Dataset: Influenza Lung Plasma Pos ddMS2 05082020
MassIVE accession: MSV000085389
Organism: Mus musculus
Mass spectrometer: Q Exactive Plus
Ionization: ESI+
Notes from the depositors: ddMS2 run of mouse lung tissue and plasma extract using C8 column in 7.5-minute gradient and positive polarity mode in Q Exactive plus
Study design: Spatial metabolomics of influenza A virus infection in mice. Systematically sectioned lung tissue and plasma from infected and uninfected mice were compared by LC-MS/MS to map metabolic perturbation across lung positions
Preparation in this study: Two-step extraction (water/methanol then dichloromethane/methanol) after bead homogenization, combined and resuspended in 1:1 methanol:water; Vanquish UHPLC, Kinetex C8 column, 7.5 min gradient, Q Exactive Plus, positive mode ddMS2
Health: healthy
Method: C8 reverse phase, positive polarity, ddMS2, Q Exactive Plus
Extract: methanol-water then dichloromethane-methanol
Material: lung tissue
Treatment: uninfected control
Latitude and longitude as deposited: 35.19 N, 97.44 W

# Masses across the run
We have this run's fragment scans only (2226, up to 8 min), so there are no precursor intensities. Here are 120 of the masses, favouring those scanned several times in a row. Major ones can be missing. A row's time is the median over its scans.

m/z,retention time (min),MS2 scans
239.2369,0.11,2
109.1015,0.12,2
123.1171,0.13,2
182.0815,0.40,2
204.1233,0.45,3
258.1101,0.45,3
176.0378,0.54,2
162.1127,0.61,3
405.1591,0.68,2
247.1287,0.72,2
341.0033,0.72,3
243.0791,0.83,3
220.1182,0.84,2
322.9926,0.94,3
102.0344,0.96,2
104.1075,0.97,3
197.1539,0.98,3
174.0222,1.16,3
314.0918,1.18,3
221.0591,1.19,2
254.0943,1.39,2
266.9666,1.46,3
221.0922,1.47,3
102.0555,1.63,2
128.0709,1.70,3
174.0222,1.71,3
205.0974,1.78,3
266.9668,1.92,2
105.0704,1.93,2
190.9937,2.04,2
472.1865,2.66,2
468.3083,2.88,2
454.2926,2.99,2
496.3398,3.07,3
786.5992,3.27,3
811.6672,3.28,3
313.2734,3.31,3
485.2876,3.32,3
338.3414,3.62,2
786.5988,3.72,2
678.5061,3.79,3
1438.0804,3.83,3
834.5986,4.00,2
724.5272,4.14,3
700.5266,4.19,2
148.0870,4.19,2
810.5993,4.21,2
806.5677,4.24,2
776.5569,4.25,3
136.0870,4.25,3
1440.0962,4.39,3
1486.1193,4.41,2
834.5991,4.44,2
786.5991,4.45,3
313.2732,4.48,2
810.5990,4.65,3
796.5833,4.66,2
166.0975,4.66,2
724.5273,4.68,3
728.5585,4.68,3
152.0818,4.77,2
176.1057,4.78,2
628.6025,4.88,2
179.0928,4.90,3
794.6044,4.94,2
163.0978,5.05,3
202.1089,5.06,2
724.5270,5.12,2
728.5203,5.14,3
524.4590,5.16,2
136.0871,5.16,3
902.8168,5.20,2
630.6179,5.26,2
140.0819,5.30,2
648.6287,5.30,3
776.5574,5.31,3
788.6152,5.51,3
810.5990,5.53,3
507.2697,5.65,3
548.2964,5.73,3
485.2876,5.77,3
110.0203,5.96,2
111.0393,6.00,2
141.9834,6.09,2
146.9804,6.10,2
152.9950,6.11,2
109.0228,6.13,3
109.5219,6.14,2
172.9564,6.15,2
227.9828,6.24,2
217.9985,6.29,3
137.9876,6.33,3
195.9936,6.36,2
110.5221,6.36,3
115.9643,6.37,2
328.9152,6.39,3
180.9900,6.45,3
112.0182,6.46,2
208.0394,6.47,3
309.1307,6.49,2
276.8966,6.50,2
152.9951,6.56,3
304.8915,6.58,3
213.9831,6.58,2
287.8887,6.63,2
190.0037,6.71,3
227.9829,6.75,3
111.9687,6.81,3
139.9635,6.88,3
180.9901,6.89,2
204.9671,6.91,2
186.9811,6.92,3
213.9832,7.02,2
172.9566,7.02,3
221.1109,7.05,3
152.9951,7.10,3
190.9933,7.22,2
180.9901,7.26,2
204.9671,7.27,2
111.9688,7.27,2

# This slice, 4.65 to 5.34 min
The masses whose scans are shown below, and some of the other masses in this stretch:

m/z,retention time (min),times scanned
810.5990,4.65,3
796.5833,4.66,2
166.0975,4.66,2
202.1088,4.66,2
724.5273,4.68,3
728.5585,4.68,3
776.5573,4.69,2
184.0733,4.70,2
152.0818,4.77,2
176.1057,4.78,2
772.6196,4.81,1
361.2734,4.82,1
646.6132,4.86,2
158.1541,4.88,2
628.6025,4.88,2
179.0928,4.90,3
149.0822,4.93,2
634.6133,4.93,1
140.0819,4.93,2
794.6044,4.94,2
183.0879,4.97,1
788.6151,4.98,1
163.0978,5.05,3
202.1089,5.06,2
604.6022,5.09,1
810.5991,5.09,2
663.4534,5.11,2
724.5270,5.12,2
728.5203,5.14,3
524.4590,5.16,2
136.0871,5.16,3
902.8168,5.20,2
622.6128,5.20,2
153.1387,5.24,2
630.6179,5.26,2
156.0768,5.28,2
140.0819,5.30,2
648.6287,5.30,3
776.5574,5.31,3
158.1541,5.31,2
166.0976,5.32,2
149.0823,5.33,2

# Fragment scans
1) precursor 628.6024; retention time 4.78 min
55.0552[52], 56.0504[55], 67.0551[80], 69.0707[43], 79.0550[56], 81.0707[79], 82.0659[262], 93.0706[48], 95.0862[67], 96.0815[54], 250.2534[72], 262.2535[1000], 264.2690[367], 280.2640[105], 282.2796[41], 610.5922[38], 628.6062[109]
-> Ion formula C42H78NO2+; adduct and structure open.
Peak assignments:
- 628.6062 = C42H78NO2+ precursor
- 282.2796 = C18H36NO+
- 280.2640 = C18H34NO+
- 264.2690 = C18H34N+
- 262.2535 = C18H32N+
- 250.2534 = C17H32N+
- 96.0815 = C6H10N+
- 95.0862 = C7H11+
- 93.0706 = C7H9+
- 82.0659 = C5H8N+
- 81.0707 = C6H9+
- 79.0550 = C6H7+
- 69.0707 = C5H9+
- 67.0551 = C5H7+
- 56.0504 = C3H6N+
- 55.0552 = C4H7+

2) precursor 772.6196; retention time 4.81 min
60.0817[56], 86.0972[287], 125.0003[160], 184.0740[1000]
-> Lipid: PC O-36:2 (C44H86NO7P, [M+H]+).
Peak assignments:
- 184.0740 = C5H15NO4P+
- 125.0003 = C2H6O4P+
- 86.0972 = C5H12N+
- 60.0817 = C3H10N+

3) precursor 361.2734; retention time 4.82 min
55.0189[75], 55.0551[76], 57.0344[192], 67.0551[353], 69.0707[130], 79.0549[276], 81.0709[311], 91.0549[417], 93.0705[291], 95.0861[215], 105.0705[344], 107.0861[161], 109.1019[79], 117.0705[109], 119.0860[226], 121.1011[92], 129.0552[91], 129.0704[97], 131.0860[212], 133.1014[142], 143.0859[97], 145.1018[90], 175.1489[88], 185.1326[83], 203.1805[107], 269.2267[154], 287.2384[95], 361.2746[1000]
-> Ion formula C23H37O3+; adduct and structure open.
Peak assignments:
- 361.2746 = C23H37O3+ precursor
- 287.2384 = C20H31O+
- 203.1805 = C15H23+
- 175.1489 = C13H19+
- 145.1018 = C11H13+
- 143.0859 = C11H11+
- 133.1014 = C10H13+
- 131.0860 = C10H11+
- 129.0704 = C10H9+
- 129.0552 = C6H9O3+
- 121.1011 = C9H13+
- 119.0860 = C9H11+
- 117.0705 = C9H9+
- 109.1019 = C8H13+
- 107.0861 = C8H11+
- 105.0705 = C8H9+
- 95.0861 = C7H11+
- 93.0705 = C7H9+
- 91.0549 = C7H7+
- 81.0709 = C6H9+
- 79.0549 = C6H7+
- 69.0707 = C5H9+
- 67.0551 = C5H7+
- 57.0344 = C3H5O+
- 55.0551 = C4H7+
- 55.0189 = C3H3O+

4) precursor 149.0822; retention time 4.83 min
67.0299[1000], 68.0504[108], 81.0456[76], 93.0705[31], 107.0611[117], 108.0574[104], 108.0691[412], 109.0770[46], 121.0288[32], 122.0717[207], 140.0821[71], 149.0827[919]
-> Ion formula C7H9N4+; adduct and structure open.
Peak assignments:
- 149.0827 = C7H9N4+ precursor
- 122.0717 = C6H8N3+
- 109.0770 = C6H9N2+
- 108.0691 = C6H8N2+•
- 107.0611 = C6H7N2+
- 81.0456 = C4H5N2+
- 68.0504 = C4H6N+
- 67.0299 = C3H3N2+

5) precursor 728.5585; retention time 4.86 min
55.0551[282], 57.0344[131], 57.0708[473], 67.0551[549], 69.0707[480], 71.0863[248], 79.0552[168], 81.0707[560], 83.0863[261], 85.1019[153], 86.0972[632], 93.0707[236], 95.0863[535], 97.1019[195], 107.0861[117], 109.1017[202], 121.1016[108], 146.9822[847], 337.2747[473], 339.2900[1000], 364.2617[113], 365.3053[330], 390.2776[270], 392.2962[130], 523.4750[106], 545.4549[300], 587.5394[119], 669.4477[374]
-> Ion formula C41H79NO7P+; adduct and structure open.
Peak assignments:
- 523.4750 = C33H63O4+
- 390.2776 = C20H41NO4P+
- 364.2617 = C18H39NO4P+
- 339.2900 = C21H39O3+
- 337.2747 = C21H37O3+
- 121.1016 = C9H13+
- 109.1017 = C8H13+
- 107.0861 = C8H11+
- 97.1019 = C7H13+
- 95.0863 = C7H11+
- 93.0707 = C7H9+
- 86.0972 = C5H12N+
- 85.1019 = C6H13+
- 83.0863 = C6H11+
- 81.0707 = C6H9+
- 79.0552 = C6H7+
- 71.0863 = C5H11+
- 69.0707 = C5H9+
- 67.0551 = C5H7+
- 57.0708 = C4H9+
- 57.0344 = C3H5O+
- 55.0551 = C4H7+

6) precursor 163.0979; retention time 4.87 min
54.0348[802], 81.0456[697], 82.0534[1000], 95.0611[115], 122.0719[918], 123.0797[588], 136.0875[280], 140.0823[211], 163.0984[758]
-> Ion formula C8H11N4+; adduct and structure open.
Peak assignments:
- 163.0984 = C8H11N4+ precursor
- 136.0875 = C7H10N3+
- 123.0797 = C6H9N3+•
- 122.0719 = C6H8N3+
- 95.0611 = C5H7N2+
- 81.0456 = C4H5N2+
- 54.0348 = C3H4N+

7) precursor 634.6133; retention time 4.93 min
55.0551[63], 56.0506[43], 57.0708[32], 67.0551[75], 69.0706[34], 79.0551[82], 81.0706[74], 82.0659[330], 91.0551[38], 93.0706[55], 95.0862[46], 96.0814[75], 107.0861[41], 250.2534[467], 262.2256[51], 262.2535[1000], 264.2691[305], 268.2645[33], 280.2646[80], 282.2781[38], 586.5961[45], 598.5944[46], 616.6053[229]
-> Ion C41H80NO3+, likely [M+H]+ of C41H79NO3; structure open.
Peak assignments:
- 616.6053 = C41H78NO2+
- 598.5944 = C41H76NO+
- 586.5961 = C40H76NO+
- 280.2646 = C18H34NO+
- 264.2691 = C18H34N+
- 262.2535 = C18H32N+
- 250.2534 = C17H32N+
- 107.0861 = C8H11+
- 96.0814 = C6H10N+
- 95.0862 = C7H11+
- 93.0706 = C7H9+
- 82.0659 = C5H8N+
- 81.0706 = C6H9+
- 79.0551 = C6H7+
- 67.0551 = C5H7+
- 56.0506 = C3H6N+
- 55.0551 = C4H7+

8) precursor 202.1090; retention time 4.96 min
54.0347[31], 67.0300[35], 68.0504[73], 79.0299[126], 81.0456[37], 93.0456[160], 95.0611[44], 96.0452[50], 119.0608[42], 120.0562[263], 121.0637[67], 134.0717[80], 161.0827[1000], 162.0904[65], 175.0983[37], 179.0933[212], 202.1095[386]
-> Ion formula C10H12N5+; adduct and structure open.
Peak assignments:
- 202.1095 = C10H12N5+ precursor
- 161.0827 = C8H9N4+
- 134.0717 = C7H8N3+
- 120.0562 = C6H6N3+
- 119.0608 = C7H7N2+
- 95.0611 = C5H7N2+
- 93.0456 = C5H5N2+
- 79.0299 = C4H3N2+
- 68.0504 = C4H6N+

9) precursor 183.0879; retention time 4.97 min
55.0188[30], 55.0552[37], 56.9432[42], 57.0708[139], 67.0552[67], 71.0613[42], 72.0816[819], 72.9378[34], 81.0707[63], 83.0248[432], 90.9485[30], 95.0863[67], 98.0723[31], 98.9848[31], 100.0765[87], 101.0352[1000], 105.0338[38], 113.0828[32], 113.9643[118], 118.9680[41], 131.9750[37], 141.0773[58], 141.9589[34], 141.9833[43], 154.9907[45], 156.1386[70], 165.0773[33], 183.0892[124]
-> Best formula C7H10N4O2 as [M+H]+; not identified further.
Peak assignments:
- 183.0892 = C7H11N4O2+ precursor
- 141.0773 = C5H9N4O+
- 101.0352 = C3H5N2O2+
- 100.0765 = C5H10NO+
- 83.0248 = C3H3N2O+
- 72.0816 = C4H10N+
- 71.0613 = C3H7N2+
- 67.0552 = C5H7+
- 57.0708 = C4H9+

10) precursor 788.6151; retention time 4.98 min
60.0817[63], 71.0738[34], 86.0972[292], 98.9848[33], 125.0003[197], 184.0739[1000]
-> phosphatidylcholine; PC 36:1; C44H86NO8P; [M+H]+.
Peak assignments:
- 184.0739 = C5H15NO4P+
- 125.0003 = C2H6O4P+
- 86.0972 = C5H12N+
- 60.0817 = C3H10N+

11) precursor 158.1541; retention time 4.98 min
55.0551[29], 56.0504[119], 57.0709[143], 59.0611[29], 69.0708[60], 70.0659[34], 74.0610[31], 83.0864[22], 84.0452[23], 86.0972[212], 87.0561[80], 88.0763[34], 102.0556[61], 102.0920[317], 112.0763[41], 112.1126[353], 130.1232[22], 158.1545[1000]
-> Ion C9H20NO+, likely [M+H]+ of C9H19NO; structure open.
Peak assignments:
- 158.1545 = C9H20NO+ precursor
- 130.1232 = C7H16NO+
- 112.1126 = C7H14N+
- 102.0920 = C5H12NO+
- 88.0763 = C4H10NO+
- 86.0972 = C5H12N+
- 83.0864 = C6H11+
- 74.0610 = C3H8NO+
- 70.0659 = C4H8N+
- 69.0708 = C5H9+
- 57.0709 = C4H9+
- 56.0504 = C3H6N+
- 55.0551 = C4H7+

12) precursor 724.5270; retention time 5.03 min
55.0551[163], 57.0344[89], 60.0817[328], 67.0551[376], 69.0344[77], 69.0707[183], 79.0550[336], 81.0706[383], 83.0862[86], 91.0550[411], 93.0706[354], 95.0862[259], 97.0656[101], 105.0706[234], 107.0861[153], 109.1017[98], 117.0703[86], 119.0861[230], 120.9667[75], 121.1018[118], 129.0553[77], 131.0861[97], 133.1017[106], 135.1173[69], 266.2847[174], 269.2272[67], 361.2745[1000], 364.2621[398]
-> Lipid PE O-36:5 (C41H74NO7P, [M+H]+); chains and positions are not fixed.
Peak assignments:
- 364.2621 = C18H39NO4P+
- 361.2745 = C23H37O3+
- 269.2272 = C20H29+
- 266.2847 = C18H36N+
- 135.1173 = C10H15+
- 133.1017 = C10H13+
- 131.0861 = C10H11+
- 129.0553 = C6H9O3+
- 121.1018 = C9H13+
- 119.0861 = C9H11+
- 117.0703 = C9H9+
- 109.1017 = C8H13+
- 107.0861 = C8H11+
- 105.0706 = C8H9+
- 97.0656 = C6H9O+
- 95.0862 = C7H11+
- 93.0706 = C7H9+
- 91.0550 = C7H7+
- 83.0862 = C6H11+
- 81.0706 = C6H9+
- 79.0550 = C6H7+
- 69.0707 = C5H9+
- 69.0344 = C4H5O+
- 67.0551 = C5H7+
- 60.0817 = C3H10N+
- 57.0344 = C3H5O+
- 55.0551 = C4H7+

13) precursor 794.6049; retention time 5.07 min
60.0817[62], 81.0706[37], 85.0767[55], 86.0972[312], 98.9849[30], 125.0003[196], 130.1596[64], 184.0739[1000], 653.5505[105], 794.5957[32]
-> Level 3: PC O-38:5 | C46H84NO7P | [M+H]+.
Peak assignments:
- 653.5505 = C36H78O7P+
- 184.0739 = C5H15NO4P+
- 130.1596 = C8H20N+
- 125.0003 = C2H6O4P+
- 86.0972 = C5H12N+
- 60.0817 = C3H10N+

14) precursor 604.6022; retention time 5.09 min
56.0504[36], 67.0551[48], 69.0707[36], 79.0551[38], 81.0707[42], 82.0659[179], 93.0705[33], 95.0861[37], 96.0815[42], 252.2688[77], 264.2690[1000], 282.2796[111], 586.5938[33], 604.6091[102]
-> Fragments are those of a ceramide. Mass fits Cer 18:1;O2/22:0, C40H79NO3, as [M+H-H2O]+.
Peak assignments:
- 604.6091 = C40H78NO2+ precursor
- 282.2796 = C18H36NO+
- 264.2690 = C18H34N+
- 96.0815 = C6H10N+
- 82.0659 = C5H8N+
- 81.0707 = C6H9+
- 67.0551 = C5H7+

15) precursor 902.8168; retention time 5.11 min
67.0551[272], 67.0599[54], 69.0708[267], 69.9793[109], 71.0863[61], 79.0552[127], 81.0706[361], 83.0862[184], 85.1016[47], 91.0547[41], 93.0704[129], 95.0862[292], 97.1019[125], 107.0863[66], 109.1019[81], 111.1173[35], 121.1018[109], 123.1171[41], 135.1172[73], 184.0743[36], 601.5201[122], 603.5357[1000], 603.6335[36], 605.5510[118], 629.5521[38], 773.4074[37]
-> Lipid: TG 54:3 (C57H104O6, [M+NH4]+).
Peak assignments:
- 603.5357 = C39H71O4+
- 601.5201 = C39H69O4+
- 135.1172 = C10H15+
- 123.1171 = C9H15+
- 121.1018 = C9H13+
- 109.1019 = C8H13+
- 107.0863 = C8H11+
- 97.1019 = C7H13+
- 95.0862 = C7H11+
- 93.0704 = C7H9+
- 91.0547 = C7H7+
- 85.1016 = C6H13+
- 83.0862 = C6H11+
- 81.0706 = C6H9+
- 79.0552 = C6H7+
- 71.0863 = C5H11+
- 69.0708 = C5H9+
- 67.0551 = C5H7+

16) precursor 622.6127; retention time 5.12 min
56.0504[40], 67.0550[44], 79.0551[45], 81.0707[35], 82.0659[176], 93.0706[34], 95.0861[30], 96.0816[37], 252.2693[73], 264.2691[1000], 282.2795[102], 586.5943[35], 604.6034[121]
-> Cer 18:1;O2/22:0, C40H79NO3, [M+H]+; ceramide by its class-specific fragments. Double-bond positions are not determined.
Peak assignments:
- 264.2691 = C18H34N+
- 252.2693 = C17H34N+
- 82.0659 = C5H8N+
- 79.0551 = C6H7+
- 67.0550 = C5H7+

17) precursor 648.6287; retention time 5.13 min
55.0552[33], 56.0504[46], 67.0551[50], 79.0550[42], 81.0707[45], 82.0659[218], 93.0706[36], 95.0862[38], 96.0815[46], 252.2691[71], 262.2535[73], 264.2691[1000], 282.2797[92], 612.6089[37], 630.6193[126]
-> Lipid: Cer 18:1;O2/24:1 (C42H81NO3, [M+H]+).
Peak assignments:
- 630.6193 = C42H80NO2+
- 282.2797 = C18H36NO+
- 264.2691 = C18H34N+
- 262.2535 = C18H32N+
- 252.2691 = C17H34N+
- 96.0815 = C6H10N+
- 82.0659 = C5H8N+
- 81.0707 = C6H9+
- 79.0550 = C6H7+
- 67.0551 = C5H7+
- 56.0504 = C3H6N+

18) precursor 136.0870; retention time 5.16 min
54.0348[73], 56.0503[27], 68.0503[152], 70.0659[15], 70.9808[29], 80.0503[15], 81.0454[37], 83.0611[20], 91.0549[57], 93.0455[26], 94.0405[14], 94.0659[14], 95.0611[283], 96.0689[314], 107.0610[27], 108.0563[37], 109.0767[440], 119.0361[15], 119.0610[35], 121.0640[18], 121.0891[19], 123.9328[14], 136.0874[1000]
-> Ion formula C7H10N3+; adduct and structure open.
Peak assignments:
- 136.0874 = C7H10N3+ precursor
- 119.0610 = C7H7N2+
- 109.0767 = C6H9N2+
- 108.0563 = C5H6N3+
- 107.0610 = C6H7N2+
- 95.0611 = C5H7N2+
- 93.0455 = C5H5N2+
- 83.0611 = C4H7N2+
- 81.0454 = C4H5N2+
- 68.0503 = C4H6N+
- 56.0503 = C3H6N+
- 54.0348 = C3H4N+

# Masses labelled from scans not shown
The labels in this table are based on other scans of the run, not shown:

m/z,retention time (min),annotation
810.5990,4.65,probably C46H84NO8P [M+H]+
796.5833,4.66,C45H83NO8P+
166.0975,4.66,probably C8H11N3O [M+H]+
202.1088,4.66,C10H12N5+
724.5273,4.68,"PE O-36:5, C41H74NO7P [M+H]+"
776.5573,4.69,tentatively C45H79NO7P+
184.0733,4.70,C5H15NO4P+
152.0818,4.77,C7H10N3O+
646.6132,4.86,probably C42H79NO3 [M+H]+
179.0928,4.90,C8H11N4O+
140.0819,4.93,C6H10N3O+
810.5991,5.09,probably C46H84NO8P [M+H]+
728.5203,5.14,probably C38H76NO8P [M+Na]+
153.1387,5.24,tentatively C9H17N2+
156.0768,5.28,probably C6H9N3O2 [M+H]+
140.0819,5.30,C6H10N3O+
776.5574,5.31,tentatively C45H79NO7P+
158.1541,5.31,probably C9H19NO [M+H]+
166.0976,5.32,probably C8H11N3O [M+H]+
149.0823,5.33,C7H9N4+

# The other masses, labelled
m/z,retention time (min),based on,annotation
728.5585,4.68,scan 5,C41H79NO7P+
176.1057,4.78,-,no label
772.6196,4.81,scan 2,"PC O-36:2, C44H86NO7P [M+H]+"
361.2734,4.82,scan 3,C23H37O3+
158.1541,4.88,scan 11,probably C9H19NO [M+H]+
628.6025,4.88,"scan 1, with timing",probably [M+H-H2O]+ of the molecule that gives 646.6132 (C42H79NO3)
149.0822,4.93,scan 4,C7H9N4+
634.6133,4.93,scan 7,probably C41H79NO3 [M+H]+
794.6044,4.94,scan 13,"PC O-38:5, C46H84NO7P [M+H]+"
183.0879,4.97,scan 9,probably C7H10N4O2 [M+H]+
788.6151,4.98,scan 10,"PC 36:1, C44H86NO8P [M+H]+"
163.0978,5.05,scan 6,C8H11N4+
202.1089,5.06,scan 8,C10H12N5+
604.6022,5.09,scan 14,"Cer 18:1;O2/22:0, C40H79NO3 [M+H-H2O]+"
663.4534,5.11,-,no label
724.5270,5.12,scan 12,"PE O-36:5, C41H74NO7P [M+H]+"
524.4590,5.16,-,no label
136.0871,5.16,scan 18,C7H10N3+
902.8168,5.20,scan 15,"TG 54:3, C57H104O6 [M+NH4]+"
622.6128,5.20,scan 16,"Cer 18:1;O2/22:0, C40H79NO3 [M+H]+"
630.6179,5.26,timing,probably [M+H-H2O]+ of the molecule that gives 648.6287 (Cer 18:1;O2/24:1)
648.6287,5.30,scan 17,"Cer 18:1;O2/24:1, C42H81NO3 [M+H]+"

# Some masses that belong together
- At 4.86 min, 2 masses probably come from one molecule, C42H79NO3: 646.6132 [M+H]+ and 628.6025 [M+H-H2O]+.
- At 5.30 min, 2 masses probably come from one molecule, Cer 18:1;O2/24:1 (C42H81NO3): 648.6287 [M+H]+ and 630.6179 [M+H-H2O]+.